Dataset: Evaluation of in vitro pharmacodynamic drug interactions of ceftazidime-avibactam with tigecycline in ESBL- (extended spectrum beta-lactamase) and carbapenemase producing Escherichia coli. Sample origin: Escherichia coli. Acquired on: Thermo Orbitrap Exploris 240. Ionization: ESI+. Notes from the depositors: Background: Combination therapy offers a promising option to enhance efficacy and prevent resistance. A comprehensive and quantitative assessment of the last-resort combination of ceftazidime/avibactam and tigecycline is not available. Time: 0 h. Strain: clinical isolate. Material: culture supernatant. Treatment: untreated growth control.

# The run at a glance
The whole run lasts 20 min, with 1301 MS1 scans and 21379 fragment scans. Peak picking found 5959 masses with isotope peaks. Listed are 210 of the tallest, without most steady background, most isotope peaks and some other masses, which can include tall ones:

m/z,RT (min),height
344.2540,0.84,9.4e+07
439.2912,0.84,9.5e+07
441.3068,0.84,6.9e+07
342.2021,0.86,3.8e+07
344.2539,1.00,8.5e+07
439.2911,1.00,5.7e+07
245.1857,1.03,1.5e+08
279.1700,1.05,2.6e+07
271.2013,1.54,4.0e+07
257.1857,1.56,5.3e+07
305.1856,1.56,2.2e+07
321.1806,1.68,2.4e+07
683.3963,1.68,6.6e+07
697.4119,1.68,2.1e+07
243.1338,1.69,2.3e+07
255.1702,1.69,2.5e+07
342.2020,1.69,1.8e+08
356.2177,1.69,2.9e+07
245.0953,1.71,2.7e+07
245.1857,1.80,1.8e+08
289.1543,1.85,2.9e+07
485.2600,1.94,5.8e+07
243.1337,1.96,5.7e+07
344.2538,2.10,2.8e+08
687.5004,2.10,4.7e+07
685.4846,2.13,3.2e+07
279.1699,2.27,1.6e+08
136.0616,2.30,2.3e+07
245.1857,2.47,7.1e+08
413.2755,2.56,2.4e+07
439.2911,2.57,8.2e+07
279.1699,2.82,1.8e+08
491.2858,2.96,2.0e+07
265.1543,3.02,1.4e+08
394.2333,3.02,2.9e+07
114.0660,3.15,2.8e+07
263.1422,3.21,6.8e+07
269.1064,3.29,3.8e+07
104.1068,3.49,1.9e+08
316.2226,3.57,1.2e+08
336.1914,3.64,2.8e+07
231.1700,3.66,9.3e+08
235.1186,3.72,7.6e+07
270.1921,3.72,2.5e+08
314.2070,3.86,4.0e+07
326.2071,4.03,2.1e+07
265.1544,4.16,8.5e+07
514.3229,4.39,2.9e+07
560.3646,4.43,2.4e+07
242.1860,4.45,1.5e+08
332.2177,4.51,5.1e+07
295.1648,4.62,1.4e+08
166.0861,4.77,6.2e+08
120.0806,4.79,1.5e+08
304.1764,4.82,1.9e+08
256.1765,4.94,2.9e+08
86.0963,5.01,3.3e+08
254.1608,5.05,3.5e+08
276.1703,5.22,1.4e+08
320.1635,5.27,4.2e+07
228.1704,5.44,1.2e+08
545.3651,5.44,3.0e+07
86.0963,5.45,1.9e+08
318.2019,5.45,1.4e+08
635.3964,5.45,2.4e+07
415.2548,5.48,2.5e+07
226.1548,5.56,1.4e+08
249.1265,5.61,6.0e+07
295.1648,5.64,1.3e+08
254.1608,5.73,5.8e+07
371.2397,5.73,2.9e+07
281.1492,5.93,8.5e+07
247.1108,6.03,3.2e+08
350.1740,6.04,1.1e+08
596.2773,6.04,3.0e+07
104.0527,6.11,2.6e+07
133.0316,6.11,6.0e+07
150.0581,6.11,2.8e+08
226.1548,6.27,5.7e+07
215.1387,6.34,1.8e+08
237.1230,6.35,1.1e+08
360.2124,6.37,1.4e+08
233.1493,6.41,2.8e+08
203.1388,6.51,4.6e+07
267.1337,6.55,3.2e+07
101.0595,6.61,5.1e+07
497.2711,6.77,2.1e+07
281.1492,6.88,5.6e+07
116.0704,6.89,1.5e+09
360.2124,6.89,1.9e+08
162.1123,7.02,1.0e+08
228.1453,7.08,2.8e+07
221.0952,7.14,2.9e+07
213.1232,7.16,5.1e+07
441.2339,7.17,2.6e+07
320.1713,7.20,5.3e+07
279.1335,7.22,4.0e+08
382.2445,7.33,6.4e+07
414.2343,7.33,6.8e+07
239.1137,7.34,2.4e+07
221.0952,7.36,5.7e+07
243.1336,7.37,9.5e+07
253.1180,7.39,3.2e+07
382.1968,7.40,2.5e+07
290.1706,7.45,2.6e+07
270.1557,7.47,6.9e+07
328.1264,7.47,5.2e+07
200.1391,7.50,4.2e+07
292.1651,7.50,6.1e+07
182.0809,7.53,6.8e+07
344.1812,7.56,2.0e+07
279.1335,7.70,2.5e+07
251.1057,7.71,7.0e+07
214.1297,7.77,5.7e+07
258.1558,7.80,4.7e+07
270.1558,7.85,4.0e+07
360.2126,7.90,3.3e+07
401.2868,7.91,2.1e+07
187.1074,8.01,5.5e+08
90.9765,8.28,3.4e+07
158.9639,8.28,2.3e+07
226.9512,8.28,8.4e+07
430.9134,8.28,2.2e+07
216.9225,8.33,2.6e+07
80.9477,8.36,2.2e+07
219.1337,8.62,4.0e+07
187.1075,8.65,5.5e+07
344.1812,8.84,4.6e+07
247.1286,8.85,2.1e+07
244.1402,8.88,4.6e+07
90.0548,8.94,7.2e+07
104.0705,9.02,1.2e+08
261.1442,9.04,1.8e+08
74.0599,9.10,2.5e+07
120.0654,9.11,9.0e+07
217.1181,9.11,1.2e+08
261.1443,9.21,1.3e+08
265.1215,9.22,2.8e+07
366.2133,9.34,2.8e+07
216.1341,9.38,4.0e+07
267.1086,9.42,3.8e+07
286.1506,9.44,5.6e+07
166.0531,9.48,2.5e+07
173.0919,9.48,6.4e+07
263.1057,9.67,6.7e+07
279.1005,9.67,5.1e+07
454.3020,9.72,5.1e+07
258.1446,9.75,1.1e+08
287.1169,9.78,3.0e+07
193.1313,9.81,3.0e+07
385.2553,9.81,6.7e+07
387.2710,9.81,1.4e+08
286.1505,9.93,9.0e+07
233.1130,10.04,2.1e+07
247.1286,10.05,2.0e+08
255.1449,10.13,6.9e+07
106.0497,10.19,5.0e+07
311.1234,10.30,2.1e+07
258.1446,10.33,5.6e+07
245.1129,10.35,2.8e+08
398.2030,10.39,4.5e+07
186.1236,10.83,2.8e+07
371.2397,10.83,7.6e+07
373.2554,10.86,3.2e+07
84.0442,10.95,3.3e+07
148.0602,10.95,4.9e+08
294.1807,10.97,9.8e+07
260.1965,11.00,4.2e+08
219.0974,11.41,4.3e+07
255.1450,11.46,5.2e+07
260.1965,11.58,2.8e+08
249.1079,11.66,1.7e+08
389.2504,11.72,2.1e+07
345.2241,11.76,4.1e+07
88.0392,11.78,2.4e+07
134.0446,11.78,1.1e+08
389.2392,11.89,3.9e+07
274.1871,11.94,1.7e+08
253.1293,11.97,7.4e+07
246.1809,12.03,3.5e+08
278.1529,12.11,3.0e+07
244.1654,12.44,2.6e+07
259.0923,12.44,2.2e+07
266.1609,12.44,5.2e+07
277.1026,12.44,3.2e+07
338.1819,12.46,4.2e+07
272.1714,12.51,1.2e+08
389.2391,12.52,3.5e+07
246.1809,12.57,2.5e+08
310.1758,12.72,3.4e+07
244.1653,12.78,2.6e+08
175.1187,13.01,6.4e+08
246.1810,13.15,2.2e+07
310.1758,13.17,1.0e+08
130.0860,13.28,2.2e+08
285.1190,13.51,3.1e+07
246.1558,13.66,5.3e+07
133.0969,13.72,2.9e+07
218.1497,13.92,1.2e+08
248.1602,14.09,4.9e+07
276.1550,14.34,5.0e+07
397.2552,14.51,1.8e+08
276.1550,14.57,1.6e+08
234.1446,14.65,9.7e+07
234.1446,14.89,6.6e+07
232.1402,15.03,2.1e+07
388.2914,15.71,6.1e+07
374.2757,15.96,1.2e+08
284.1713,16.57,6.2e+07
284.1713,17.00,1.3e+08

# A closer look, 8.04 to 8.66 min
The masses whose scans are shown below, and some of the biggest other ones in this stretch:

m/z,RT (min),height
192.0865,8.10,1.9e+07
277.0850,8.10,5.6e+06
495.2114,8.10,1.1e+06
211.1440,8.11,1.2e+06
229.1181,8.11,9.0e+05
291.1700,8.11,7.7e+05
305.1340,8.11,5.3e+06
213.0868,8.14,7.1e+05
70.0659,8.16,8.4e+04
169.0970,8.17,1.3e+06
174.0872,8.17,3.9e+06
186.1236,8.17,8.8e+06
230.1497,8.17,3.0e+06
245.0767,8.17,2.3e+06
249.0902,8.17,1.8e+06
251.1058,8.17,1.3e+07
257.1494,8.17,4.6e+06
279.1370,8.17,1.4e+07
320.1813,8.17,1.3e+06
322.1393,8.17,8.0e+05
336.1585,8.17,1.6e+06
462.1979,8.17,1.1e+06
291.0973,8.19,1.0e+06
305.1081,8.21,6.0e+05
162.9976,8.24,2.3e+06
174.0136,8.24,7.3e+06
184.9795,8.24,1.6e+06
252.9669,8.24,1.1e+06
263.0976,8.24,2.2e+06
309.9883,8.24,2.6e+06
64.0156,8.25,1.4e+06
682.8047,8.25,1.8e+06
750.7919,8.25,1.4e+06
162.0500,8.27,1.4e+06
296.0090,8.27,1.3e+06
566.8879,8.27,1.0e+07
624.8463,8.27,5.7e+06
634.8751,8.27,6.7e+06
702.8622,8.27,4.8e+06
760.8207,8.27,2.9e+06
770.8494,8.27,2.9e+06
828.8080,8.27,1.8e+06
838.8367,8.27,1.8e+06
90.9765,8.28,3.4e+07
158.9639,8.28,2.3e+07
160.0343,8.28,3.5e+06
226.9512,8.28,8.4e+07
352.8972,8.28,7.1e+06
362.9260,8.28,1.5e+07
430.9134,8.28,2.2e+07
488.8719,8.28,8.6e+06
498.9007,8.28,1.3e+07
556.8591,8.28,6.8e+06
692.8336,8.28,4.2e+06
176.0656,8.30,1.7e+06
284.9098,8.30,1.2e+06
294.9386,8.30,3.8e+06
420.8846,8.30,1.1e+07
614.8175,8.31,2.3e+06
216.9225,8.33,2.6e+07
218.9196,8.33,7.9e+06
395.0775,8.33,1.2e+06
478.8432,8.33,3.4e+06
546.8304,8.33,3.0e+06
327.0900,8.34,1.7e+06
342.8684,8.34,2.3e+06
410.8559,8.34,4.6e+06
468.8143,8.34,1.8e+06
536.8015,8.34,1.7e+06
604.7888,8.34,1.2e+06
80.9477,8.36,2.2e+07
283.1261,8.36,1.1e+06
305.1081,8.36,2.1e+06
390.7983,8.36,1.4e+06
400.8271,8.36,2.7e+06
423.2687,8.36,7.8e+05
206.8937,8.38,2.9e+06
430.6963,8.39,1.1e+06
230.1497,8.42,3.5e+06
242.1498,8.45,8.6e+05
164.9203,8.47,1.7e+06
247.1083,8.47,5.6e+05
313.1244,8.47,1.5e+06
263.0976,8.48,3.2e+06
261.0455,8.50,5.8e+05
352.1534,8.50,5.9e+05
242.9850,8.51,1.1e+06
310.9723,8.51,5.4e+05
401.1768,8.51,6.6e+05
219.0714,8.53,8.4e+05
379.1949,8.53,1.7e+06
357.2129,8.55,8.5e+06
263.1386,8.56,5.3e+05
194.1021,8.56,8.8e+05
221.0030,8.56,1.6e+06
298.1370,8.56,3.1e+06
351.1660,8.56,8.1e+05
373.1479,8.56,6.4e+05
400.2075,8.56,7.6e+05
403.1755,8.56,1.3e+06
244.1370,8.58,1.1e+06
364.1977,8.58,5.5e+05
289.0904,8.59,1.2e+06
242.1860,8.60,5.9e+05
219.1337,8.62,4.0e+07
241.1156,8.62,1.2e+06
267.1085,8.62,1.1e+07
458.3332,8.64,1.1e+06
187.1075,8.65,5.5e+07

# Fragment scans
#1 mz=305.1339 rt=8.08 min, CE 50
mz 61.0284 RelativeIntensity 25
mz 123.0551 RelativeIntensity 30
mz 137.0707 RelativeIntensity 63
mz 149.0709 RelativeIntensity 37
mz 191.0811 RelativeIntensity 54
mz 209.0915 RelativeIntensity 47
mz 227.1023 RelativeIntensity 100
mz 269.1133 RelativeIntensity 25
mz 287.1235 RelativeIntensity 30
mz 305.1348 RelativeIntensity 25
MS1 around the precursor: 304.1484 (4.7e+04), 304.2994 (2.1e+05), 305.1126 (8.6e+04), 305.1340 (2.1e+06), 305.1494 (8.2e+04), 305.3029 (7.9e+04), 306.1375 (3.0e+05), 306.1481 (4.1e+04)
Likely Deoxyfructosazine, OCC(O)C(O)Cc1cnc(C(O)C(O)C(O)CO)cn1 or a close isomer (C12H20N2O7, [M+H]+). Estimated probability 0.78.
Peak assignments: m/z 305.1348 C12H21N2O7+ precursor | m/z 287.1235 C12H19N2O6+ loss of H2O | m/z 269.1133 C12H17N2O5+ loss of 2 H2O | m/z 227.1023 C10H15N2O4+ loss of C2H6O3 | m/z 209.0915 C10H13N2O3+ | m/z 191.0811 C10H11N2O2+ | m/z 149.0709 C8H9N2O+ | m/z 137.0707 C7H9N2O+ | m/z 123.0551 C6H7N2O+ | m/z 61.0284 C2H5O2+
Candidates for C12H20N2O7 [M+H]+, with the chance of each: Deoxyfructosazine, OCC(O)C(O)Cc1cnc(C(O)C(O)C(O)CO)cn1 (0.30) | OCC(O)C(O)Cc1cncc(C(O)C(O)C(O)CO)n1 (0.11) | other (0.59)

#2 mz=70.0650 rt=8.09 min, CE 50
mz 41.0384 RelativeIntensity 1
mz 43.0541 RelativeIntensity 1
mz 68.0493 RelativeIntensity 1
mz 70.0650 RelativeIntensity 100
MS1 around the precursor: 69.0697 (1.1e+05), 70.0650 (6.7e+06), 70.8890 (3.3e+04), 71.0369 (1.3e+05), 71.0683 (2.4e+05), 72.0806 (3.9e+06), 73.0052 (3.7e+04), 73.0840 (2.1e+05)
The ion is C4H8N+. Possibly formed in the source. Estimated probability 0.99.
Peak assignments: m/z 70.0650 C4H8N+ precursor | m/z 43.0541 C3H7+ loss of HCN | m/z 41.0384 C3H5+ loss of CH3N

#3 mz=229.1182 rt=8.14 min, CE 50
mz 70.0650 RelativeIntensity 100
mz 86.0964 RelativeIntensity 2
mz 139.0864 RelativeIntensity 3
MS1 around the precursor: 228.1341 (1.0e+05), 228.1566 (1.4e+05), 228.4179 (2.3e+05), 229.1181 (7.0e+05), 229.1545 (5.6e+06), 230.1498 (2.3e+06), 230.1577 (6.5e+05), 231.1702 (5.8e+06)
Likely formula C10H16N2O4 ([M+H]+, ion C10H17N2O4+). Estimated probability 0.94.
Peak assignments: m/z 70.0650 C4H8N+

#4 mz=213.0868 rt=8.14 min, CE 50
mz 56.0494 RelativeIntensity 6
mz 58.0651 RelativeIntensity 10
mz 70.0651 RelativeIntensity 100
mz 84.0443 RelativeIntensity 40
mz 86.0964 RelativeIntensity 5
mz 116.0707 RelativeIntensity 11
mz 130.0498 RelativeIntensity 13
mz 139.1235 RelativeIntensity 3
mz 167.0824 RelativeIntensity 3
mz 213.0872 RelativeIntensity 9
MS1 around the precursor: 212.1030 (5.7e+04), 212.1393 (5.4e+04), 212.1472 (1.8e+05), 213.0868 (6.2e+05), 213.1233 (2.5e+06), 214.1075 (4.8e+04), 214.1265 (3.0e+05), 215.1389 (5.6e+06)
The ion is C9H13N2O4+. Estimated probability 0.99.
Peak assignments: m/z 213.0872 C9H13N2O4+ precursor | m/z 130.0498 C5H8NO3+ loss of C4H5NO | m/z 116.0707 C5H10NO2+ loss of C4H3NO2 | m/z 84.0443 C4H6NO+ | m/z 70.0651 C4H8N+ | m/z 58.0651 C3H8N+ | m/z 56.0494 C3H6N+

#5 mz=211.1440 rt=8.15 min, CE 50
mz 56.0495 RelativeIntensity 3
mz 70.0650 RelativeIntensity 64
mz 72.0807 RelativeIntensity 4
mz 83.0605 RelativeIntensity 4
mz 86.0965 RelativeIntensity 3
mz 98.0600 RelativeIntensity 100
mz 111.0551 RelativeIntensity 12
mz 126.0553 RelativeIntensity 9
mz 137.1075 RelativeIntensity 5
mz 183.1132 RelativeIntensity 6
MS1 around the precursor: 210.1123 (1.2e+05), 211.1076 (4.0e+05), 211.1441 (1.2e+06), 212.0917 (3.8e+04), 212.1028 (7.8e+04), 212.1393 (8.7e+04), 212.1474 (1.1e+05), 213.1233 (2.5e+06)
The ion is C11H19N2O2+. Estimated probability 1.00. Class: Carboxylic acids and derivatives.
Peak assignments: m/z 183.1132 C9H15N2O2+ loss of C2H4 | m/z 137.1075 C8H13N2+ loss of C3H6O2 | m/z 126.0553 C6H8NO2+ loss of C5H11N | m/z 111.0551 C5H7N2O+ | m/z 98.0600 C5H8NO+ | m/z 83.0605 C4H7N2+ | m/z 72.0807 C4H10N+ | m/z 70.0650 C4H8N+

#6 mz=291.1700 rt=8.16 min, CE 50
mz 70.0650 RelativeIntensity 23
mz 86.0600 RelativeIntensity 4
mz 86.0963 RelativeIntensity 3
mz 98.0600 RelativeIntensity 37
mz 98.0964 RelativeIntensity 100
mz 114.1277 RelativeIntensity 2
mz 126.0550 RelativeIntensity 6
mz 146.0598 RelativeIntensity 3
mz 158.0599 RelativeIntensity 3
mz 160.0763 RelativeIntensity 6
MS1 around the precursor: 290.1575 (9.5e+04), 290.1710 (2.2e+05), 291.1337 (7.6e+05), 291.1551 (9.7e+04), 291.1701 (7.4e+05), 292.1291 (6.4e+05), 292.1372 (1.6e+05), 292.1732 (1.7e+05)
Likely formula C16H22N2O3 ([M+H]+, ion C16H23N2O3+). Estimated probability 0.97.
Peak assignments: m/z 160.0763 C10H10NO+ | m/z 126.0550 C6H8NO2+ | m/z 98.0964 C6H12N+ | m/z 98.0600 C5H8NO+ | m/z 86.0600 C4H8NO+ | m/z 70.0650 C4H8N+
Candidates for C16H22N2O3 [M+H]+, with the chance of each: ethyl piperidinoacetylaminobenzoate, CCOC(=O)c1ccc(NC(=O)CN2CCCCC2)cc1 (0.40) | CN1CCCCC1C(=O)NC(Cc1ccccc1)C(=O)O (0.26) | other (0.34)

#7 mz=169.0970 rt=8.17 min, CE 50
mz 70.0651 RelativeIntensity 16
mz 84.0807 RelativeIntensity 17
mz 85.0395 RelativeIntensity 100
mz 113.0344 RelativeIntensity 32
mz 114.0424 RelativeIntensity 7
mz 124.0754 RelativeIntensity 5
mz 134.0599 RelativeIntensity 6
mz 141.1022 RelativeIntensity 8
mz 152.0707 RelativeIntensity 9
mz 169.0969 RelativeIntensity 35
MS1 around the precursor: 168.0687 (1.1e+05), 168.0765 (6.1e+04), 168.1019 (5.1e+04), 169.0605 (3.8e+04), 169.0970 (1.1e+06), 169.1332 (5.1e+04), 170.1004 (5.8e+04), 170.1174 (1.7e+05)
The ion is C8H13N2O2+. Possibly formed in the source. Estimated probability 1.00.
Peak assignments: m/z 169.0969 C8H13N2O2+ precursor | m/z 152.0707 C8H10NO2+ loss of NH3 | m/z 141.1022 C7H13N2O+ loss of CO | m/z 134.0599 C8H8NO+ loss of H2O + NH3 | m/z 124.0754 C7H10NO+ loss of CH3NO | m/z 113.0344 C4H5N2O2+ loss of C4H8 | m/z 85.0395 C3H5N2O+ loss of C5H8O | m/z 84.0807 C5H10N+ loss of C3H3NO2 | m/z 70.0651 C4H8N+ loss of C4H5NO2

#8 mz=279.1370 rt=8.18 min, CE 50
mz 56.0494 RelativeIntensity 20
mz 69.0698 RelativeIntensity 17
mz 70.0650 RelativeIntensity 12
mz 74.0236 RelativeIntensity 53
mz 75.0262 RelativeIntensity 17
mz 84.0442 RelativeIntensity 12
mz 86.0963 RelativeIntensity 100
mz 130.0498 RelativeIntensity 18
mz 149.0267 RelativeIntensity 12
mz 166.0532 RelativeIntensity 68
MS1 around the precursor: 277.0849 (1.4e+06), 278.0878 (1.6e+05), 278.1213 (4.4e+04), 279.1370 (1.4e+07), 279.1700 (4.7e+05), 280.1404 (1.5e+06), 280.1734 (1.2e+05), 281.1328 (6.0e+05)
Likely formula C11H22N2O4S ([M+H]+, ion C11H23N2O4S+). Estimated probability 1.00.
Peak assignments: m/z 166.0532 C5H12NO3S+ | m/z 149.0267 C5H9O3S+ | m/z 130.0498 C5H8NO3+ | m/z 86.0963 C5H12N+ | m/z 84.0442 C4H6NO+ | m/z 74.0236 C2H4NO2+ | m/z 70.0650 C4H8N+ | m/z 69.0698 C5H9+ | m/z 56.0494 C3H6N+
Candidates for C11H22N2O4S [M+H]+, with the chance of each: Ile-Met(O), CCC(C)C(N)C(=O)NC(CC[S+](C)[O-])C(=O)O (0.32) | CC(C)CC(N)C(=O)NC(CCS(C)=O)C(=O)O (0.09) | other (0.59)

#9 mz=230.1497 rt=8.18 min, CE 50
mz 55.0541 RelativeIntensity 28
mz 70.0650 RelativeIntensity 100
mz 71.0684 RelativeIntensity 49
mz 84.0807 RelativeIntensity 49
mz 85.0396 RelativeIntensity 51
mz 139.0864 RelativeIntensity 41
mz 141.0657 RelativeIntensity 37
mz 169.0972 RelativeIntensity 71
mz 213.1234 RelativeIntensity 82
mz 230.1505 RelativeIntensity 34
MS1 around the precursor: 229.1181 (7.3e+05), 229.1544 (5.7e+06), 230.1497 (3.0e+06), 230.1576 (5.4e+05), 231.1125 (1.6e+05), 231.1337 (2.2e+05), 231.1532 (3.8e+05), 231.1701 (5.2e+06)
Likely formula C10H19N3O3 ([M+H]+, ion C10H20N3O3+). Estimated probability 0.83.
Peak assignments: m/z 230.1505 C10H20N3O3+ precursor | m/z 213.1234 C10H17N2O3+ loss of NH3 | m/z 169.0972 C8H13N2O2+ loss of C2H7NO | m/z 141.0657 C6H9N2O2+ loss of C4H11NO | m/z 139.0864 C7H11N2O+ loss of C3H9NO2 | m/z 85.0396 C3H5N2O+ | m/z 84.0807 C5H10N+ | m/z 70.0650 C4H8N+ | m/z 55.0541 C4H7+
Candidates for C10H19N3O3 [M+H]+, with the chance of each: CC(O)C1NC(=O)C(CCCCN)NC1=O (in silico) (0.13) | other (0.87)

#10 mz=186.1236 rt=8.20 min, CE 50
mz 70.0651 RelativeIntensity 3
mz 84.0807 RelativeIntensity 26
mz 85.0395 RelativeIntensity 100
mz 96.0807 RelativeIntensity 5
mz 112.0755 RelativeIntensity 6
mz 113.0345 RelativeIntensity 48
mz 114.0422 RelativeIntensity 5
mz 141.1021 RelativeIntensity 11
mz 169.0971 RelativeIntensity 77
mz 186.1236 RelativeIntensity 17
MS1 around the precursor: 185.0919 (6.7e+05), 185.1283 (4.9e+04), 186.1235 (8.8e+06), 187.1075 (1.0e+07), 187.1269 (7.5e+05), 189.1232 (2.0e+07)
The ion is C8H16N3O2+. Estimated probability 0.99. Class: Carboxylic acids and derivatives.
Peak assignments: m/z 186.1236 C8H16N3O2+ precursor | m/z 169.0971 C8H13N2O2+ loss of NH3 | m/z 141.1021 C7H13N2O+ loss of CH3NO | m/z 113.0345 C4H5N2O2+ loss of C4H11N | m/z 112.0755 C6H10NO+ loss of C2H6N2O | m/z 96.0807 C6H10N+ loss of C2H6N2O2 | m/z 85.0395 C3H5N2O+ | m/z 84.0807 C5H10N+
Candidates for C8H15N3O2 [M+H]+, with the chance of each: NCCCCC1NC(=O)CNC1=O (0.34) | other (0.66)

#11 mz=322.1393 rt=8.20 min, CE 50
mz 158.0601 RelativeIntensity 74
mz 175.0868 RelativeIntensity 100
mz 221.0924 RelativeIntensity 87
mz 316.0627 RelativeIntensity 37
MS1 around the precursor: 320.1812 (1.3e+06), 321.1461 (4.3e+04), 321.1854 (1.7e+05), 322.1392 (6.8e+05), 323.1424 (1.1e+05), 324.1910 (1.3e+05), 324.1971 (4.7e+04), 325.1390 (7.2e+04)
Likely formula C15H19N3O5 ([M+H]+, ion C15H20N3O5+). Estimated probability 0.94.
Peak assignments: m/z 221.0924 C11H13N2O3+ | m/z 175.0868 C10H11N2O+ | m/z 158.0601 C10H8NO+
Candidates for C15H19N3O5 [M+H]+, with the chance of each: CC(O)C(NC(=O)C(N)CC1C(=O)Nc2ccccc21)C(=O)O (in silico) (0.06) | CC(O)C(NC(=O)C(N)Cc1c[nH]c2ccc(O)cc12)C(=O)O (in silico) (0.03) | CC(O)C(N)C(=O)NC(Cc1c[nH]c2ccc(O)cc12)C(=O)O (in silico) (0.03) | other (0.88)

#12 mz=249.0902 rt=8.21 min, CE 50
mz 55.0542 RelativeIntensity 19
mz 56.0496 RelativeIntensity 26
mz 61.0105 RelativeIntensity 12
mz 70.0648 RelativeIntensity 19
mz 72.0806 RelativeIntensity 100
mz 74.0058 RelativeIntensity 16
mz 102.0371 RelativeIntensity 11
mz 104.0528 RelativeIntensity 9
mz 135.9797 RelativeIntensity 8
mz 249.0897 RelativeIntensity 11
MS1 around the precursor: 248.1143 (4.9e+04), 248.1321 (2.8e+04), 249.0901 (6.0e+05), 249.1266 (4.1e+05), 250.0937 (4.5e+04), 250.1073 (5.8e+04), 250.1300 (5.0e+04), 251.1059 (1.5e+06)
The ion is C9H17N2O4S+. Estimated probability 0.95.
Peak assignments: m/z 249.0897 C9H17N2O4S+ precursor | m/z 104.0528 C4H10NS+ | m/z 102.0371 C4H8NS+ | m/z 74.0058 C2H4NS+ | m/z 72.0806 C4H10N+ | m/z 70.0648 C4H8N+ | m/z 61.0105 C2H5S+ | m/z 56.0496 C3H6N+ | m/z 55.0542 C4H7+

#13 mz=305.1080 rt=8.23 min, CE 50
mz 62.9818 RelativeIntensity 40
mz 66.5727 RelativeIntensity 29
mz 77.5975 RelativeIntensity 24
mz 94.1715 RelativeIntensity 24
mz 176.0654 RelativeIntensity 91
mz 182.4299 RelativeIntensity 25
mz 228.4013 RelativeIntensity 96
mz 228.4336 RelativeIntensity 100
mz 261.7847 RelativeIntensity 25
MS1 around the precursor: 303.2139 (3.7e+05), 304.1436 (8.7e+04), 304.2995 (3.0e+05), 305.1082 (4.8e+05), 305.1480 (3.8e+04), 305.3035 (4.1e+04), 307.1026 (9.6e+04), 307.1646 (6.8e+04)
Ion formula probably C12H22N2O3PS+. Some main peaks are unassigned, so the spectrum may be mixed.

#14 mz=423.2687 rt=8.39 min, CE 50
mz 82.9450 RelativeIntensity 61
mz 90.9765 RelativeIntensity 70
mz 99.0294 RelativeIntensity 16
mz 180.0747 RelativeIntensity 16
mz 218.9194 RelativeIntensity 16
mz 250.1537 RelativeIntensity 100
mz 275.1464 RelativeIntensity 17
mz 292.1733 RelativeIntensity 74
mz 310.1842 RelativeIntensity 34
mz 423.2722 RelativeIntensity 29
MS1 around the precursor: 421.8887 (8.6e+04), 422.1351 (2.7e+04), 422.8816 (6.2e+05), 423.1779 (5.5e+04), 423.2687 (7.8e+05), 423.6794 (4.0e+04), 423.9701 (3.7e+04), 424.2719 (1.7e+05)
Likely formula C18H36N6O4 ([M+Na]+, ion C18H36N6NaO4+). Estimated probability 0.93.
Peak assignments: m/z 423.2722 C18H36N6NaO4+ precursor | m/z 310.1842 C12H25N5NaO3+ | m/z 292.1733 C12H23N5NaO2+ | m/z 275.1464 C9H19N6O4+ | m/z 180.0747 C6H11N3NaO2+

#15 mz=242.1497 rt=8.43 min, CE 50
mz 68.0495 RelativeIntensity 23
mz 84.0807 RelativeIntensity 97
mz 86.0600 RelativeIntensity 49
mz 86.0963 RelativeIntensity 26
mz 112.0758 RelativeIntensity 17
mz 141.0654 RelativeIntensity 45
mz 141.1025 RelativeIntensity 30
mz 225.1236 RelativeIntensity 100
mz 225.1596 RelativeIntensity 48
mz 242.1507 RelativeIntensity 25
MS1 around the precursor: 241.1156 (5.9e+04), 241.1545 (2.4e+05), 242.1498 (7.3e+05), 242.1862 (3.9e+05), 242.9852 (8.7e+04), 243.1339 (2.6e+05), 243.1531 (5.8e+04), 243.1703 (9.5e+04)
Likely formula C11H19N3O3 ([M+H]+, ion C11H20N3O3+). Estimated probability 0.88.
Peak assignments: m/z 242.1507 C11H20N3O3+ precursor | m/z 225.1236 C11H17N2O3+ loss of NH3 | m/z 141.1025 C7H13N2O+ | m/z 141.0654 C6H9N2O2+ | m/z 112.0758 C6H10NO+ | m/z 86.0963 C5H12N+ | m/z 86.0600 C4H8NO+ | m/z 84.0807 C5H10N+ | m/z 68.0495 C4H6N+
Candidates for C11H19N3O3 [M+H]+, with the chance of each: NCCCCC1NC(=O)C2CC(O)CN2C1=O (in silico) (0.12) | other (0.88)

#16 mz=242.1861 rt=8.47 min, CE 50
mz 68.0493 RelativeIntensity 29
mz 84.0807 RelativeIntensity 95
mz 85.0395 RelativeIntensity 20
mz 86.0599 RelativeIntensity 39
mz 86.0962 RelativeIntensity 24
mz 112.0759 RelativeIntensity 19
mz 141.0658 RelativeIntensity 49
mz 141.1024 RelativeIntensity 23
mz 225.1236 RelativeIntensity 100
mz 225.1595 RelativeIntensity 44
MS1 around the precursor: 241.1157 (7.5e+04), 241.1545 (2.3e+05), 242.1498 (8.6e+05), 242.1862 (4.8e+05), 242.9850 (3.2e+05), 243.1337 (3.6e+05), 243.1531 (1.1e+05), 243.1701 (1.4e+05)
Likely formula C12H23N3O2 ([M+H]+, ion C12H24N3O2+). Estimated probability 0.76. The spectrum may be mixed.
Peak assignments: m/z 225.1595 C12H21N2O2+ loss of NH3 | m/z 141.1024 C7H13N2O+ | m/z 141.0658 C6H9N2O2+ | m/z 112.0759 C6H10NO+ | m/z 86.0962 C5H12N+ | m/z 86.0599 C4H8NO+ | m/z 85.0395 C3H5N2O+ | m/z 84.0807 C5H10N+ | m/z 68.0493 C4H6N+
Candidates for C12H23N3O2 [M+H]+, with the chance of each: 3-(4-aminobutyl)-6-(2-methylpropyl)piperazine-2,5-dione, CC(C)CC1NC(=O)C(CCCCN)NC1=O (0.29) | 3-(4-aminobutyl)-6-[(2S)-butan-2-yl]piperazine-2,5-dione, CCC(C)C1NC(=O)C(CCCCN)NC1=O (in silico) (0.09) | other (0.62)

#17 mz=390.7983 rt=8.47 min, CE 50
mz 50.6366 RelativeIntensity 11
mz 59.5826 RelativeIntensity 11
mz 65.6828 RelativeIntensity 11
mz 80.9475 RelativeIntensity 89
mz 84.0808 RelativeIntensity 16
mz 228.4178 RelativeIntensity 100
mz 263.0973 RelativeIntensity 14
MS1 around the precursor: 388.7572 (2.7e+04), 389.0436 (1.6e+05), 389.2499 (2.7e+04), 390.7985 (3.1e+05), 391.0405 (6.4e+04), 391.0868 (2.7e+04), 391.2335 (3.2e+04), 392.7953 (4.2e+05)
Reads as inorganic or metal-containing ion. A better scan would help confirm this. Estimated probability 0.78.

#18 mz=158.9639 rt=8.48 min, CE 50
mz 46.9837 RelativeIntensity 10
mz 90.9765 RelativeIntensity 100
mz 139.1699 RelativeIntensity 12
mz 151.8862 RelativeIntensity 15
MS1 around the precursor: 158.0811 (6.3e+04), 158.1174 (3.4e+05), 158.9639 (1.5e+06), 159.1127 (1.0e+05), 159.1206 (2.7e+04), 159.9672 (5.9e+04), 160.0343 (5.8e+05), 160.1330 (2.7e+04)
Reads as salt cluster ion. Estimated probability 0.65.

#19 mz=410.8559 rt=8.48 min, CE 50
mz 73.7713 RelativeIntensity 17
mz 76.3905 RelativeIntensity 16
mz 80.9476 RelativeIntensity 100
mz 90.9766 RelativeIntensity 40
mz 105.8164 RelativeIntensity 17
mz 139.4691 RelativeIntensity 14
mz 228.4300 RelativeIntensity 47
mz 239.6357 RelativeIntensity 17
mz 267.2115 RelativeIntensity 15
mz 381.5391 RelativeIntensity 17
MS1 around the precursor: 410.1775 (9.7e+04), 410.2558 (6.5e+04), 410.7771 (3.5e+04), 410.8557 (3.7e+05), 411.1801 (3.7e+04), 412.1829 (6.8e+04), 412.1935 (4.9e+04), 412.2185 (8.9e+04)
Reads as inorganic or metal-containing ion. A better scan would help confirm this. Estimated probability 0.78.

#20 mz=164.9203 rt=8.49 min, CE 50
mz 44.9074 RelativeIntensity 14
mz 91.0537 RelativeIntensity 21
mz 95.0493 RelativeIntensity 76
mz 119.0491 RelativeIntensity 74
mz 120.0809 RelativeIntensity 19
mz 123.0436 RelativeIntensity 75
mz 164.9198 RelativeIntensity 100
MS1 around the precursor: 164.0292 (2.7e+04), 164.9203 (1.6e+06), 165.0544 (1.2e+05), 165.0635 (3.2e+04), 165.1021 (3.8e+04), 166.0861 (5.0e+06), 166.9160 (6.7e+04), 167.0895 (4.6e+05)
Unknown.

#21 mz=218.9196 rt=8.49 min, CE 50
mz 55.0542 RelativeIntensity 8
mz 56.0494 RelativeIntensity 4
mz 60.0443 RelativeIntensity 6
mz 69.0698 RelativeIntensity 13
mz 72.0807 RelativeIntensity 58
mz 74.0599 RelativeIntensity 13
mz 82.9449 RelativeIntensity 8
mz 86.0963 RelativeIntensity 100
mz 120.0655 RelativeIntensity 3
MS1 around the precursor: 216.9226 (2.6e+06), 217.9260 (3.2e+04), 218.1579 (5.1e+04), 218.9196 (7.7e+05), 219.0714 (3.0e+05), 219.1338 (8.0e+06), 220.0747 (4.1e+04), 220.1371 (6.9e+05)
No annotation. The spectrum may be mixed.

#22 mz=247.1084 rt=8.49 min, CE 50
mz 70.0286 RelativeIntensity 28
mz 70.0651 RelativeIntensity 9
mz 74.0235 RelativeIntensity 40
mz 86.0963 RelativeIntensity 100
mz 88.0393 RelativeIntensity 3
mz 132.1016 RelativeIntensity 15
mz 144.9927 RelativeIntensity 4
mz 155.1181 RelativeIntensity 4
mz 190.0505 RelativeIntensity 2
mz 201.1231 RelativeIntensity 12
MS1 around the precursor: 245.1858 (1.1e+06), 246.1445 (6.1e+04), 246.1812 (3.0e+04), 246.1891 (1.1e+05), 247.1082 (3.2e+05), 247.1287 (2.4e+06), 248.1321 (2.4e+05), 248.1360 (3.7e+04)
Likely formula C8H20N2O3S ([M+Na]+, ion C8H20N2NaO3S+). Estimated probability 0.84. Class: Organic sulfonic acids and derivatives. A better scan would help confirm this. The spectrum may be mixed.
Peak assignments: m/z 155.1181 C8H15N2O+ | m/z 144.9927 C3H6NaO3S+ | m/z 132.1016 C6H14NO2+ | m/z 86.0963 C5H12N+ | m/z 74.0235 C2H4NO2+ | m/z 70.0651 C4H8N+ | m/z 70.0286 C3H4NO+
Candidates for C8H20N2O3S [M+Na]+, with the chance of each: 3-[3-aminopropyl(dimethyl)azaniumyl]propane-1-sulfonate, C[N+](C)(CCCN)CCCS(=O)(=O)[O-] (0.26) | other (0.74)

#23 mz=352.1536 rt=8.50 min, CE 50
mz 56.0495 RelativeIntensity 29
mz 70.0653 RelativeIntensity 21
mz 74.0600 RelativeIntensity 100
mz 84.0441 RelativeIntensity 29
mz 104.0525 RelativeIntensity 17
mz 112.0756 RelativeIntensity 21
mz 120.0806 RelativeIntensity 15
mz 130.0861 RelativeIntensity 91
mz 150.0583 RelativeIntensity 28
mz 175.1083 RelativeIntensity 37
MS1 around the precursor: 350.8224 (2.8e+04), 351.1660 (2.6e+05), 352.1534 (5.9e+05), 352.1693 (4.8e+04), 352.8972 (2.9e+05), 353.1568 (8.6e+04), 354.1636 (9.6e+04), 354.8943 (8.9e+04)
[M+H]+ of C13H25N3O6S; a weak lead is Thr-Thr-Met, CSCCC(NC(=O)C(NC(=O)C(N)C(C)O)C(C)O)C(=O)O or something close to it. Estimated probability 0.52.
Peak assignments: m/z 175.1083 C7H15N2O3+ | m/z 150.0583 C5H12NO2S+ | m/z 130.0861 C6H12NO2+ | m/z 120.0806 C8H10N+ | m/z 112.0756 C6H10NO+ | m/z 104.0525 C4H10NS+ | m/z 84.0441 C4H6NO+ | m/z 74.0600 C3H8NO+ | m/z 70.0653 C4H8N+ | m/z 56.0495 C3H6N+
Candidates for C13H25N3O6S [M+H]+, with the chance of each: Thr-Thr-Met, CSCCC(NC(=O)C(NC(=O)C(N)C(C)O)C(C)O)C(=O)O (0.32) | other (0.68)

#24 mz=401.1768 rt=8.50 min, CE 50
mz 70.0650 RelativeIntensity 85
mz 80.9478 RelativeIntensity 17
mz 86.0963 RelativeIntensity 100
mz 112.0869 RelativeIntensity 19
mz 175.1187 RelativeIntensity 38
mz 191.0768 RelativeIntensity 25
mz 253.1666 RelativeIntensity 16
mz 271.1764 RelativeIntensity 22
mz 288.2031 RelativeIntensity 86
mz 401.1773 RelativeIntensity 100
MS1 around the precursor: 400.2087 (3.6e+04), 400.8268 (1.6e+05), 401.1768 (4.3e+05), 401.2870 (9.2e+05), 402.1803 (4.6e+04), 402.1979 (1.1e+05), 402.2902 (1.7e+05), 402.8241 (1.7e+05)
Fragments with one fitting formula: 112.0869 C5H10N3+, 86.0963 C5H12N+, 70.0650 C4H8N+. Commonly read as 86.0963 (leucine or isoleucine immonium), 70.0650 (proline immonium), though other structures fit. The spectrum may be mixed.

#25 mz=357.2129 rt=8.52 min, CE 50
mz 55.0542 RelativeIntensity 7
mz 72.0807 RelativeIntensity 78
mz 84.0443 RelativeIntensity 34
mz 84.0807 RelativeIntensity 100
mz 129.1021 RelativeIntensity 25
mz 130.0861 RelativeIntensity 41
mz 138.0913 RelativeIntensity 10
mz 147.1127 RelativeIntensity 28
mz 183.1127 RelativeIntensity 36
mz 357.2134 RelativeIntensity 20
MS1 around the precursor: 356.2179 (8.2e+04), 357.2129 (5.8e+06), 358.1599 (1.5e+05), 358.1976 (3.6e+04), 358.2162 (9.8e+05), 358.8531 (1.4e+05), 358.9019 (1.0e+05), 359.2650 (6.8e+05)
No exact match. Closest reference: PyroGlu-Pro-Lys, NCCCCC(NC(=O)C1CCCN1C(=O)C1CCC(=O)N1)C(=O)O ([M+H]+ 355.1976), shifted by +2.0157 (+H2). Likely C16H28N4O5, observed as [M+H]+. Reads as two more hydrogens (a reduced form). The formula is firmer than the structure.
Peak assignments: m/z 357.2134 C16H29N4O5+ precursor | m/z 183.1127 C9H15N2O2+ | m/z 147.1127 C6H15N2O2+ | m/z 130.0861 C6H12NO2+ | m/z 129.1021 C6H13N2O+ | m/z 84.0807 C5H10N+ | m/z 84.0443 C4H6NO+ | m/z 72.0807 C4H10N+

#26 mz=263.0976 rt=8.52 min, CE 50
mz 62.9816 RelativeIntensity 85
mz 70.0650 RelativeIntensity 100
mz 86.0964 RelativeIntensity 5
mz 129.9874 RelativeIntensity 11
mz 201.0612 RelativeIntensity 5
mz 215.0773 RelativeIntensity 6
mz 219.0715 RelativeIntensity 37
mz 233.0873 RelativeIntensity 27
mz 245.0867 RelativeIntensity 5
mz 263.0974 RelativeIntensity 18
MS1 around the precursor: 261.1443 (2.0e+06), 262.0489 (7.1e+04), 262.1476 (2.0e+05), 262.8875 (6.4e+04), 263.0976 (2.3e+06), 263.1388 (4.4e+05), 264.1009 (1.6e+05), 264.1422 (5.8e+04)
Mass differences fit CH2O to 233.0873. Fragments with one fitting formula: 70.0650 C4H8N+. Commonly read as 70.0650 (proline immonium), though other structures fit.

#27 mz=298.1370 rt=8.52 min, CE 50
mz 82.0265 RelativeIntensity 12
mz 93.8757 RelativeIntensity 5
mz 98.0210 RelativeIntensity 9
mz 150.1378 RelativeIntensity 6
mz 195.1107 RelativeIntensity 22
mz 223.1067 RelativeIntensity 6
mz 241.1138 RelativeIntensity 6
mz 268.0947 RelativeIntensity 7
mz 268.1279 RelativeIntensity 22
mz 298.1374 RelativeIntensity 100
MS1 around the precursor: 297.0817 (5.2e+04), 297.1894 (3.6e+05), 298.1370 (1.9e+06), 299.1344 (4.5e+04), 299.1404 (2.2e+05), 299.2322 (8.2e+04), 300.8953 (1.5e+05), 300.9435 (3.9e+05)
Likely formula C11H21N3O5 ([M+Na]+, ion C11H21N3NaO5+). Estimated probability 0.96.
Peak assignments: m/z 298.1374 C11H21N3NaO5+ precursor | m/z 223.1067 C11H15N2O3+ | m/z 195.1107 C8H16N2NaO2+ | m/z 98.0210 C2H5NNaO2+ | m/z 82.0265 C2H5NNaO+
Candidates for C11H21N3O5 [M+Na]+, with the chance of each: Ser-Ile-Gly, CCC(C)C(NC(=O)C(N)CO)C(=O)NCC(=O)O (0.08) | Ser-Leu-Gly, CC(C)CC(NC(=O)C(N)CO)C(=O)NCC(=O)O (0.04) | other (0.88)

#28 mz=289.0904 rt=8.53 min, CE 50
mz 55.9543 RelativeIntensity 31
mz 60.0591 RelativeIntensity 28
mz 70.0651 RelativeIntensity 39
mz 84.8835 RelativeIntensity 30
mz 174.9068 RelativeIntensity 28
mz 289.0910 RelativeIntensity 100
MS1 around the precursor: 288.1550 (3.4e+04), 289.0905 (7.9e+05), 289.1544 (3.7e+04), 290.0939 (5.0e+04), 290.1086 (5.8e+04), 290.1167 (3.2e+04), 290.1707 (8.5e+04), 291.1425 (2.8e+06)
The ion is C11H14N4NaO4+. Another ion of the same compound would help confirm this.

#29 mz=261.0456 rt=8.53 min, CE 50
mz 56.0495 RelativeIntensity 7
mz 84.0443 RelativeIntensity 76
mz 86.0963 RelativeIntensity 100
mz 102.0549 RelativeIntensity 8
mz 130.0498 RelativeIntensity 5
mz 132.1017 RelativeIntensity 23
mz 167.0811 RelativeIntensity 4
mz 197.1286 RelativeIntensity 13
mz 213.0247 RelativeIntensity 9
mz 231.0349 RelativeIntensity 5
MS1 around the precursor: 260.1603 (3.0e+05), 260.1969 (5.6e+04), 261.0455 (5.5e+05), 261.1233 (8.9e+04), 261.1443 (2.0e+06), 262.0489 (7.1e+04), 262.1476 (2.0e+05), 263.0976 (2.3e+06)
Candidate ion formulas, none certain: C9H14N2O3PS+ 0.72. Top candidate: [M+H]+ of C9H13N2O3PS. If C9H14N2O3PS+: assigned product ions: 86.0963 C5H12N+, 56.0495 C3H6N+. The spectrum may be mixed.

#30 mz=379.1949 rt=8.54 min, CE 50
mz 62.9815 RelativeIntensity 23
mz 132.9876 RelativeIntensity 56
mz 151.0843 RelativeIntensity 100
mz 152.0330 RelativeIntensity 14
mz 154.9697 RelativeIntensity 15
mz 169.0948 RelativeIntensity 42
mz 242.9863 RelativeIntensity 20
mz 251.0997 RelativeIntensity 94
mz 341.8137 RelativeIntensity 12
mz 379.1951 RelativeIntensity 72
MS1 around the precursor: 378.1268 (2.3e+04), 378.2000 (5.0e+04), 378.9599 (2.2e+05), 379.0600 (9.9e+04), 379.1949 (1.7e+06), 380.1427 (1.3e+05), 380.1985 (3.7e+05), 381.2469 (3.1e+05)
Elutes with scan 25, and the two masses fit one molecule, C16H28N4O5, as [M+H]+ there and [M+Na]+ here. So this ion is probably C16H28N4NaO5+.
Peak assignments: m/z 379.1951 C16H28N4NaO5+ precursor | m/z 251.0997 C10H16N2NaO4+ | m/z 169.0948 C6H14N2NaO2+ | m/z 154.9697 C2N2NaO5+ | m/z 152.0330 C5H4N4O2+• | m/z 151.0843 C6H12N2NaO+ | m/z 132.9876 C2HN2O5+
Candidates for C16H28N4O5 [M+Na]+, with the chance of each: PyroGlu-Val-Lys, CC(C)C(NC(=O)C1CCC(=O)N1)C(=O)NC(CCCCN)C(=O)O (0.21) | other (0.79)

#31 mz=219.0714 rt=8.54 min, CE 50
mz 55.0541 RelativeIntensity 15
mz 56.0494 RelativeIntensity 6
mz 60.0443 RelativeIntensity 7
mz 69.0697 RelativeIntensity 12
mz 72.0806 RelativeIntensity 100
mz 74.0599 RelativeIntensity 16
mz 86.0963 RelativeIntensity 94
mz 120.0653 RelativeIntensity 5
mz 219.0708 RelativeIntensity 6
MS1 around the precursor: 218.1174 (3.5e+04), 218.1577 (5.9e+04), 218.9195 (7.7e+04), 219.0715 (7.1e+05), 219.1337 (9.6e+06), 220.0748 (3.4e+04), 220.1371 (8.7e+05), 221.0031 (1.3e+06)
Fragments with one fitting formula: 60.0443 C2H6NO+. The spectrum may be mixed.

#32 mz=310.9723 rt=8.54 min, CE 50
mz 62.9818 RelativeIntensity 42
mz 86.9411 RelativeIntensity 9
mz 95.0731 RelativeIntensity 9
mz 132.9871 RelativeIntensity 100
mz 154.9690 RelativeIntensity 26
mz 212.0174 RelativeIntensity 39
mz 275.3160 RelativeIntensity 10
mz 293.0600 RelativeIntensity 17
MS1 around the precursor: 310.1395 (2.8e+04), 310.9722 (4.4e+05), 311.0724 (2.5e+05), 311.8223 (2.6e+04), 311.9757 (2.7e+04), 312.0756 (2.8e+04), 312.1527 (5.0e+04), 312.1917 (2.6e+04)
Reads as inorganic or metal-containing ion. Estimated probability 0.80.

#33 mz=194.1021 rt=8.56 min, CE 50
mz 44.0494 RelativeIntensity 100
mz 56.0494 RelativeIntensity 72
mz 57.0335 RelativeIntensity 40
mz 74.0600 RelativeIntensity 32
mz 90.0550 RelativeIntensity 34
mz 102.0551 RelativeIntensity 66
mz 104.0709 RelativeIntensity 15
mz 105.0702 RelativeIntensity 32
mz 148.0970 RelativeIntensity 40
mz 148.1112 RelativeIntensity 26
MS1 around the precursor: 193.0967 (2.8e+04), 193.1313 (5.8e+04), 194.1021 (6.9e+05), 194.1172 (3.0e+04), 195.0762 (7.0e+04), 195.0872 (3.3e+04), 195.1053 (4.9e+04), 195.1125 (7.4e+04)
Likely formula C7H15NO5 ([M+H]+, ion C7H16NO5+). Estimated probability 0.95.
Peak assignments: m/z 148.0970 C6H14NO3+ loss of CH2O2 | m/z 104.0709 C4H10NO2+ loss of C3H6O3 | m/z 102.0551 C4H8NO2+ loss of C3H8O3 | m/z 90.0550 C3H8NO2+ | m/z 74.0600 C3H8NO+ | m/z 57.0335 C3H5O+ | m/z 56.0494 C3H6N+ | m/z 44.0494 C2H6N+
Candidates for C7H15NO5 [M+H]+, with the chance of each: CC(NCC(O)C(O)CO)C(=O)O (0.32) | CC(NC(CO)(CO)CO)C(=O)O (0.16) | CC(O)C(=O)NC(CO)(CO)CO (0.04) | other (0.48)

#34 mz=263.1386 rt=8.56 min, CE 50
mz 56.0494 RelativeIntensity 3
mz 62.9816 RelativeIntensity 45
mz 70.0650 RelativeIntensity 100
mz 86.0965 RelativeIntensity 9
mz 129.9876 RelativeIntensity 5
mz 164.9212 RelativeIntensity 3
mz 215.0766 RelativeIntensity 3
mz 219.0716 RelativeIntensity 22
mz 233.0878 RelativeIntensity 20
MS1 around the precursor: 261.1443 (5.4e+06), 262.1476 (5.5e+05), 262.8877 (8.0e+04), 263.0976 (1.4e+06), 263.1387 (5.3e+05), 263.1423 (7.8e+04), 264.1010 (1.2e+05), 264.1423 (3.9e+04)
The ion is C14H19N2O3+. Possibly formed in the source. Estimated probability 0.99.
Peak assignments: m/z 86.0965 C5H12N+ | m/z 70.0650 C4H8N+

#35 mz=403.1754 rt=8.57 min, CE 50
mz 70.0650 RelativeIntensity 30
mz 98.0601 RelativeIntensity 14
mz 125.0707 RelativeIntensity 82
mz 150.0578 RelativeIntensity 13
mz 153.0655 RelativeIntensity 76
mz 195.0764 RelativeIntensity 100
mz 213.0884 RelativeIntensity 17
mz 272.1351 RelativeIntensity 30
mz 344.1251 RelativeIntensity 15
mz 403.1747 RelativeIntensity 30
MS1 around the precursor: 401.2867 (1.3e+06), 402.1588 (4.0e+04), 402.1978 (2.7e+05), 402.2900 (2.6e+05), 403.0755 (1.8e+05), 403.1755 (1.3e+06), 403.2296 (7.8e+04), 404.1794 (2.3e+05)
Candidate ion formulas, none certain: C15H27N6O5S+ 0.68. Top candidate: [M+H]+ of C15H26N6O5S. If C15H27N6O5S+: peaks explained: 272.1351 C10H18N5O4+, 213.0884 C10H9N6+, 195.0764 C9H11N2O3+, 153.0655 C7H9N2O2+, 150.0578 C5H12NO2S+, 125.0707 C6H9N2O+, 98.0601 C5H8NO+, 70.0650 C4H8N+.

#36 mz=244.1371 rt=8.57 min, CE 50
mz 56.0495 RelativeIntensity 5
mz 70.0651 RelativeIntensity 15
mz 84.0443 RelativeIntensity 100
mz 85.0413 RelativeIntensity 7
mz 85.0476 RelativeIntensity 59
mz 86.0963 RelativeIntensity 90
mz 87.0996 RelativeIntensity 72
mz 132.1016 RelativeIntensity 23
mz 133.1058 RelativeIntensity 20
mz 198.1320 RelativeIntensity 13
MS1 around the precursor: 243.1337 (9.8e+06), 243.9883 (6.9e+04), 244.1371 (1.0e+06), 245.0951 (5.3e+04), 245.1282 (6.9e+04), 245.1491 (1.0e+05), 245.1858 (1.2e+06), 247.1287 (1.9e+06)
Likely formula C11H18N2O4 ([M+H]+, ion C11H19N2O4+). What was isolated is the M+1 isotope of that ion. Estimated probability 0.75.

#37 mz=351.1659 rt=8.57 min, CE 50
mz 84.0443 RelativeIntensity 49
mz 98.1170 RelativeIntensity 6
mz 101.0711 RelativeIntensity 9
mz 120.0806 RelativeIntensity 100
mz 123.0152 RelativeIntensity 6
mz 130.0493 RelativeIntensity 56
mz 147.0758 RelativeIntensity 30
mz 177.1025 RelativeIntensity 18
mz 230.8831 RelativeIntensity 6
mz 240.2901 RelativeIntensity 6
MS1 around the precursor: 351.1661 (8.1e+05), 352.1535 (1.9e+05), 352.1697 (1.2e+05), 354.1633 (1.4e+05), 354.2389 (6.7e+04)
Likely Gly-Phe-Gln, NCC(=O)NC(Cc1ccccc1)C(=O)NC(CCC(N)=O)C(=O)O or a close isomer (C16H22N4O5, [M+H]+). Estimated probability 0.73.
Peak assignments: m/z 177.1025 C10H13N2O+ | m/z 147.0758 C5H11N2O3+ | m/z 130.0493 C5H8NO3+ | m/z 120.0806 C8H10N+ | m/z 101.0711 C4H9N2O+ | m/z 84.0443 C4H6NO+

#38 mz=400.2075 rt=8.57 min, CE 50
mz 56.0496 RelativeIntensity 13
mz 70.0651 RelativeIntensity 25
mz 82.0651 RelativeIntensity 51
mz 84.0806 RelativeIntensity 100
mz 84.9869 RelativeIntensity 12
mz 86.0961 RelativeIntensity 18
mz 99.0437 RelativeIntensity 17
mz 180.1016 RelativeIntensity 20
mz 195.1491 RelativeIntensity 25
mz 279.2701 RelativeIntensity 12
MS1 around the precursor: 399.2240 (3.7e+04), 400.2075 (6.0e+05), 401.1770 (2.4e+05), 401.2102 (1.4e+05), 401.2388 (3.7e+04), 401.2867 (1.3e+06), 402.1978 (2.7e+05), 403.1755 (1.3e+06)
Candidate ion formulas, none certain: C18H30N3O7+ 0.78. Top candidate: [M+H]+ of C18H29N3O7. If C18H30N3O7+: assigned product ions: 195.1491 C11H19N2O+, 180.1016 C10H14NO2+, 99.0437 C5H7O2+, 86.0961 C5H12N+, 84.0806 C5H10N+, 82.0651 C5H8N+, 70.0651 C4H8N+, 56.0496 C3H6N+.

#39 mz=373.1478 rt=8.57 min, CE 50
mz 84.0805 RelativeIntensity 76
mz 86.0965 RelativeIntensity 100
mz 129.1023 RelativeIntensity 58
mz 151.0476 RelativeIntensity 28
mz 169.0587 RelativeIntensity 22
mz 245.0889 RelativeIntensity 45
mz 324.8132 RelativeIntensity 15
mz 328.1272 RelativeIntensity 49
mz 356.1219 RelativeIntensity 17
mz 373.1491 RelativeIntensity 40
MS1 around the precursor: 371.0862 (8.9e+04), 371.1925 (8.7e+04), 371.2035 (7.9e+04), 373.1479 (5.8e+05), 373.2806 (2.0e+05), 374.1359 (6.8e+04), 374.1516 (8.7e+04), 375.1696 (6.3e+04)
Comes out with scan 37, and the two masses fit one molecule, C16H22N4O5, as [M+H]+ there and [M+Na]+ here. That would make the ion C16H22N4NaO5+.
Peak assignments: m/z 373.1491 C16H22N4NaO5+ precursor | m/z 356.1219 C16H19N3NaO5+ loss of NH3 | m/z 328.1272 C15H19N3NaO4+ loss of CH3NO | m/z 245.0889 C11H14N2NaO3+ | m/z 169.0587 C5H10N2NaO3+ | m/z 151.0476 C5H8N2NaO2+ | m/z 129.1023 C6H13N2O+ | m/z 86.0965 C5H12N+ | m/z 84.0805 C5H10N+

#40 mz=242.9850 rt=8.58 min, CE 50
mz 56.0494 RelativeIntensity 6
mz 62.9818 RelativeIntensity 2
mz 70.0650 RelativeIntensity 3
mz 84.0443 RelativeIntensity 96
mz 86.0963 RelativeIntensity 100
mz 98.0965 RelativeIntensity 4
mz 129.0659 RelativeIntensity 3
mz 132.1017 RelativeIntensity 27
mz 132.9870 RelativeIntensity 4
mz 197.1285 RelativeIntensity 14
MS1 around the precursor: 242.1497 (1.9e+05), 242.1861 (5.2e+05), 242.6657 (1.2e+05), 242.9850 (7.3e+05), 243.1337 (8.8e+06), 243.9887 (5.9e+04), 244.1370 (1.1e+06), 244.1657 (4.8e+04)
No annotation. The spectrum may be mixed.

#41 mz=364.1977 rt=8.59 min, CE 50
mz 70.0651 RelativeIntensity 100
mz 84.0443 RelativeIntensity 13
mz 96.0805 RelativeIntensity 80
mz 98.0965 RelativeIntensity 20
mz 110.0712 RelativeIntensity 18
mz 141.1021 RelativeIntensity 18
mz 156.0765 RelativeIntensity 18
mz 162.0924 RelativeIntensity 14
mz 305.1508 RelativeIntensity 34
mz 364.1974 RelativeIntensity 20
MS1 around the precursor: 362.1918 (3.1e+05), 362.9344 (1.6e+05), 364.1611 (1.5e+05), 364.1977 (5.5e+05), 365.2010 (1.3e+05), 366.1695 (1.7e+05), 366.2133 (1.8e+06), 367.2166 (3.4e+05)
Likely formula C17H25N5O4 ([M+H]+, ion C17H26N5O4+). A better scan would help confirm this. Estimated probability 0.79.
Peak assignments: m/z 364.1974 C17H26N5O4+ precursor | m/z 156.0765 C6H10N3O2+ | m/z 141.1021 C7H13N2O+ | m/z 110.0712 C5H8N3+ | m/z 98.0965 C6H12N+ | m/z 96.0805 C6H10N+ | m/z 84.0443 C4H6NO+ | m/z 70.0651 C4H8N+

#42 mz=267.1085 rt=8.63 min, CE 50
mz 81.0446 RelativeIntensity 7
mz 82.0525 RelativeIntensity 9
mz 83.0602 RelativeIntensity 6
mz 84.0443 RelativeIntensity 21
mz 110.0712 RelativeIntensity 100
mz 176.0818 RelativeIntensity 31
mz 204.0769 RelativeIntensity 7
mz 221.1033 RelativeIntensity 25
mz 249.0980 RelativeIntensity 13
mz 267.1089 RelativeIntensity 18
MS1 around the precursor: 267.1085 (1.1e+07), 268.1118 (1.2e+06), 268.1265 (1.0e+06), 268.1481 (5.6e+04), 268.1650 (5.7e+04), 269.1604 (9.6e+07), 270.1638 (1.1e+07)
[M+H]+ of C11H14N4O4; a weak lead is O=C1CCC(C(=O)NC(Cc2cnc[nH]2)C(=O)O)N1 or something close to it. Estimated probability 0.52.
Peak assignments: m/z 267.1089 C11H15N4O4+ precursor | m/z 249.0980 C11H13N4O3+ loss of H2O | m/z 221.1033 C10H13N4O2+ loss of CH2O2 | m/z 204.0769 C10H10N3O2+ loss of CH5NO2 | m/z 176.0818 C9H10N3O+ loss of C2H5NO3 | m/z 110.0712 C5H8N3+ | m/z 84.0443 C4H6NO+ | m/z 83.0602 C4H7N2+ | m/z 81.0446 C4H5N2+
Candidates for C11H14N4O4 [M+H]+, with the chance of each: O=C1CCC(C(=O)NC(Cc2cnc[nH]2)C(=O)O)N1 (0.36) | other (0.64)

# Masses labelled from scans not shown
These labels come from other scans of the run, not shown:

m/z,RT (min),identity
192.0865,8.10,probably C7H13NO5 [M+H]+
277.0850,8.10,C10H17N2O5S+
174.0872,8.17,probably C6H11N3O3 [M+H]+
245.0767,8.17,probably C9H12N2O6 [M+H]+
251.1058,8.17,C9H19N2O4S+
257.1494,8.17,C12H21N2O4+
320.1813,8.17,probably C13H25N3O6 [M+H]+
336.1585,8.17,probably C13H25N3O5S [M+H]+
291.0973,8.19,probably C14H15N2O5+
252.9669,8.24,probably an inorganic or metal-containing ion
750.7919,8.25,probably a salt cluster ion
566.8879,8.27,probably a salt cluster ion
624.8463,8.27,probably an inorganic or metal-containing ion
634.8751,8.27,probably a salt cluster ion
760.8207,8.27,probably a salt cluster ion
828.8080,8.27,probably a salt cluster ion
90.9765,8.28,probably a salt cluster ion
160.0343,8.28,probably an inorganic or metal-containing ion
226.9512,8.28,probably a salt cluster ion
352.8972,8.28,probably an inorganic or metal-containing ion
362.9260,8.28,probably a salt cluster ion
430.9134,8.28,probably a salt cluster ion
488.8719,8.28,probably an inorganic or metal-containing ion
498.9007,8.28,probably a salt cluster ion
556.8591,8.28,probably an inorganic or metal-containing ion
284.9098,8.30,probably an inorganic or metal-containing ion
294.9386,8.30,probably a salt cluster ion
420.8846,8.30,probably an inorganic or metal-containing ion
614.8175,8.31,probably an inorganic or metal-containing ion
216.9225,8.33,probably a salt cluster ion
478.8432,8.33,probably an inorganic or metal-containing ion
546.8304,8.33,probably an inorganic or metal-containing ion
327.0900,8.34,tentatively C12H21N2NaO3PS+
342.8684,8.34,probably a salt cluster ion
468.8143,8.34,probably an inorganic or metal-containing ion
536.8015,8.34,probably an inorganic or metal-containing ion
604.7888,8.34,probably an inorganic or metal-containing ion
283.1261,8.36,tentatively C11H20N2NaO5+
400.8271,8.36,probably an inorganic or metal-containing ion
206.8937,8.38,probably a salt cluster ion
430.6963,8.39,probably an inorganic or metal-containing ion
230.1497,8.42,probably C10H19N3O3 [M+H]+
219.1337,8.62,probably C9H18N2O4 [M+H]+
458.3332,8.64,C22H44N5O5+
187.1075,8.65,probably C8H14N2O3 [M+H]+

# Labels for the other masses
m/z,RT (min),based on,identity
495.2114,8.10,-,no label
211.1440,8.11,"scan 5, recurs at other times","C11H19N2O2+ (perhaps background, or a peak's tail)"
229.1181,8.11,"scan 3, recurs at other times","probably C10H16N2O4 [M+H]+ (perhaps background, or a peak's tail)"
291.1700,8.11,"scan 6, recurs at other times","probably C16H22N2O3 [M+H]+ (perhaps background, or a peak's tail)"
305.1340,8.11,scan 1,"likely Deoxyfructosazine or an isomer, C12H20N2O7 [M+H]+"
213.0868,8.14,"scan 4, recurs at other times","C9H13N2O4+ (perhaps background, or a peak's tail)"
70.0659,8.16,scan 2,C4H8N+
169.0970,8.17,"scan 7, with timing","C8H13N2O2+, probably an in-source fragment of the molecule that gives 230.1497 (C10H19N3O3)"
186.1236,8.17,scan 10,C8H16N3O2+
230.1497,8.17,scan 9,probably C10H19N3O3 [M+H]+
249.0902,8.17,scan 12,C9H17N2O4S+
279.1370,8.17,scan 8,probably C11H22N2O4S [M+H]+
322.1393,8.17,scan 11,probably C15H19N3O5 [M+H]+
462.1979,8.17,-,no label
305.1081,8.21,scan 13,tentatively C12H22N2O3PS+ (the spectrum may be mixed)
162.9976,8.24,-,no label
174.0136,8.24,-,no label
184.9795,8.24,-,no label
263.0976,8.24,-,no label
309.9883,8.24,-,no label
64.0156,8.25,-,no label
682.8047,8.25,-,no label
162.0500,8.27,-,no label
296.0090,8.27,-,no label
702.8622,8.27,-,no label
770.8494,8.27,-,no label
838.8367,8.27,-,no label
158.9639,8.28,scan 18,probably a salt cluster ion
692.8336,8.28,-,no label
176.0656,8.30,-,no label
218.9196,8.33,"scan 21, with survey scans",probably an isotope peak of 216.9225
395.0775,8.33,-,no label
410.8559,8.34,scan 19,probably an inorganic or metal-containing ion
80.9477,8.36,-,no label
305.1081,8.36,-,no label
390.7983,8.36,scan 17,probably an inorganic or metal-containing ion
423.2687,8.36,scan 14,probably C18H36N6O4 [M+Na]+
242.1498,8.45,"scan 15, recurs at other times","probably C11H19N3O3 [M+H]+ (perhaps background, or a peak's tail)"
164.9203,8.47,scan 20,no label
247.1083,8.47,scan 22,probably C8H20N2O3S [M+Na]+ (the spectrum may be mixed)
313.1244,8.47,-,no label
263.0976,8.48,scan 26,no label
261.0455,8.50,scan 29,no label
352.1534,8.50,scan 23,"tentatively Thr-Thr-Met or an isomer, C13H25N3O6S [M+H]+"
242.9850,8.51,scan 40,no label
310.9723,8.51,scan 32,probably an inorganic or metal-containing ion
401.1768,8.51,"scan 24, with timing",probably [M+2Na-H]+ of the molecule that gives 357.2129 (C16H28N4O5)
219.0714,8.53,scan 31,no label
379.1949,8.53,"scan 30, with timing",probably [M+Na]+ of the molecule that gives 357.2129 (C16H28N4O5)
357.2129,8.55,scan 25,probably C16H28N4O5 [M+H]+
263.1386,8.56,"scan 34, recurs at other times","C14H19N2O3+ (perhaps background, or a peak's tail)"
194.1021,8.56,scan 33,probably C7H15NO5 [M+H]+
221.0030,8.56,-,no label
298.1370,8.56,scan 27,probably C11H21N3O5 [M+Na]+
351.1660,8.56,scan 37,"likely Gly-Phe-Gln or an isomer, C16H22N4O5 [M+H]+"
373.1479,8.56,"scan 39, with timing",probably [M+Na]+ of the molecule that gives 351.1660 (likely Gly-Phe-Gln or an isomer)
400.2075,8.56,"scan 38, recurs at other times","no label (perhaps background, or a peak's tail)"
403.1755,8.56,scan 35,no label
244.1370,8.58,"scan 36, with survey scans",probably an isotope peak of 243.1337
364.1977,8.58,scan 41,probably C17H25N5O4 [M+H]+
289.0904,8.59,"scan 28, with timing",probably [M+Na]+ of the molecule that gives 267.1085 (tentatively O=C1CCC(C(=O)NC(Cc2cnc[nH]2)C(=O)O)N1 or an isomer)
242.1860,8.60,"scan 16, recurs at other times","probably C12H23N3O2 [M+H]+ (the spectrum may be mixed) (perhaps background, or a peak's tail)"
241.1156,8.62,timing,probably [M+Na]+ of the molecule that gives 219.1337 (C9H18N2O4)
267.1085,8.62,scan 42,"tentatively O=C1CCC(C(=O)NC(Cc2cnc[nH]2)C(=O)O)N1 or an isomer, C11H14N4O4 [M+H]+"

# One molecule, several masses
- At 8.17 min, 2 masses probably come from one molecule, C10H19N3O3: 230.1497 [M+H]+ and 169.0970 fragment.
- At 8.55 min, 3 masses probably come from one molecule, C16H28N4O5: 357.2129 [M+H]+, 379.1949 [M+Na]+ and 401.1768 [M+2Na-H]+.
- At 8.56 min, 2 masses probably come from one molecule, likely Gly-Phe-Gln or an isomer (C16H22N4O5): 351.1660 [M+H]+ and 373.1479 [M+Na]+.
- At 8.62 min, 2 masses probably come from one molecule, tentatively O=C1CCC(C(=O)NC(Cc2cnc[nH]2)C(=O)O)N1 or an isomer (C11H14N4O4): 267.1085 [M+H]+ and 289.0904 [M+Na]+.
- At 8.62 min, 2 masses probably come from one molecule, C9H18N2O4: 219.1337 [M+H]+ and 241.1156 [M+Na]+.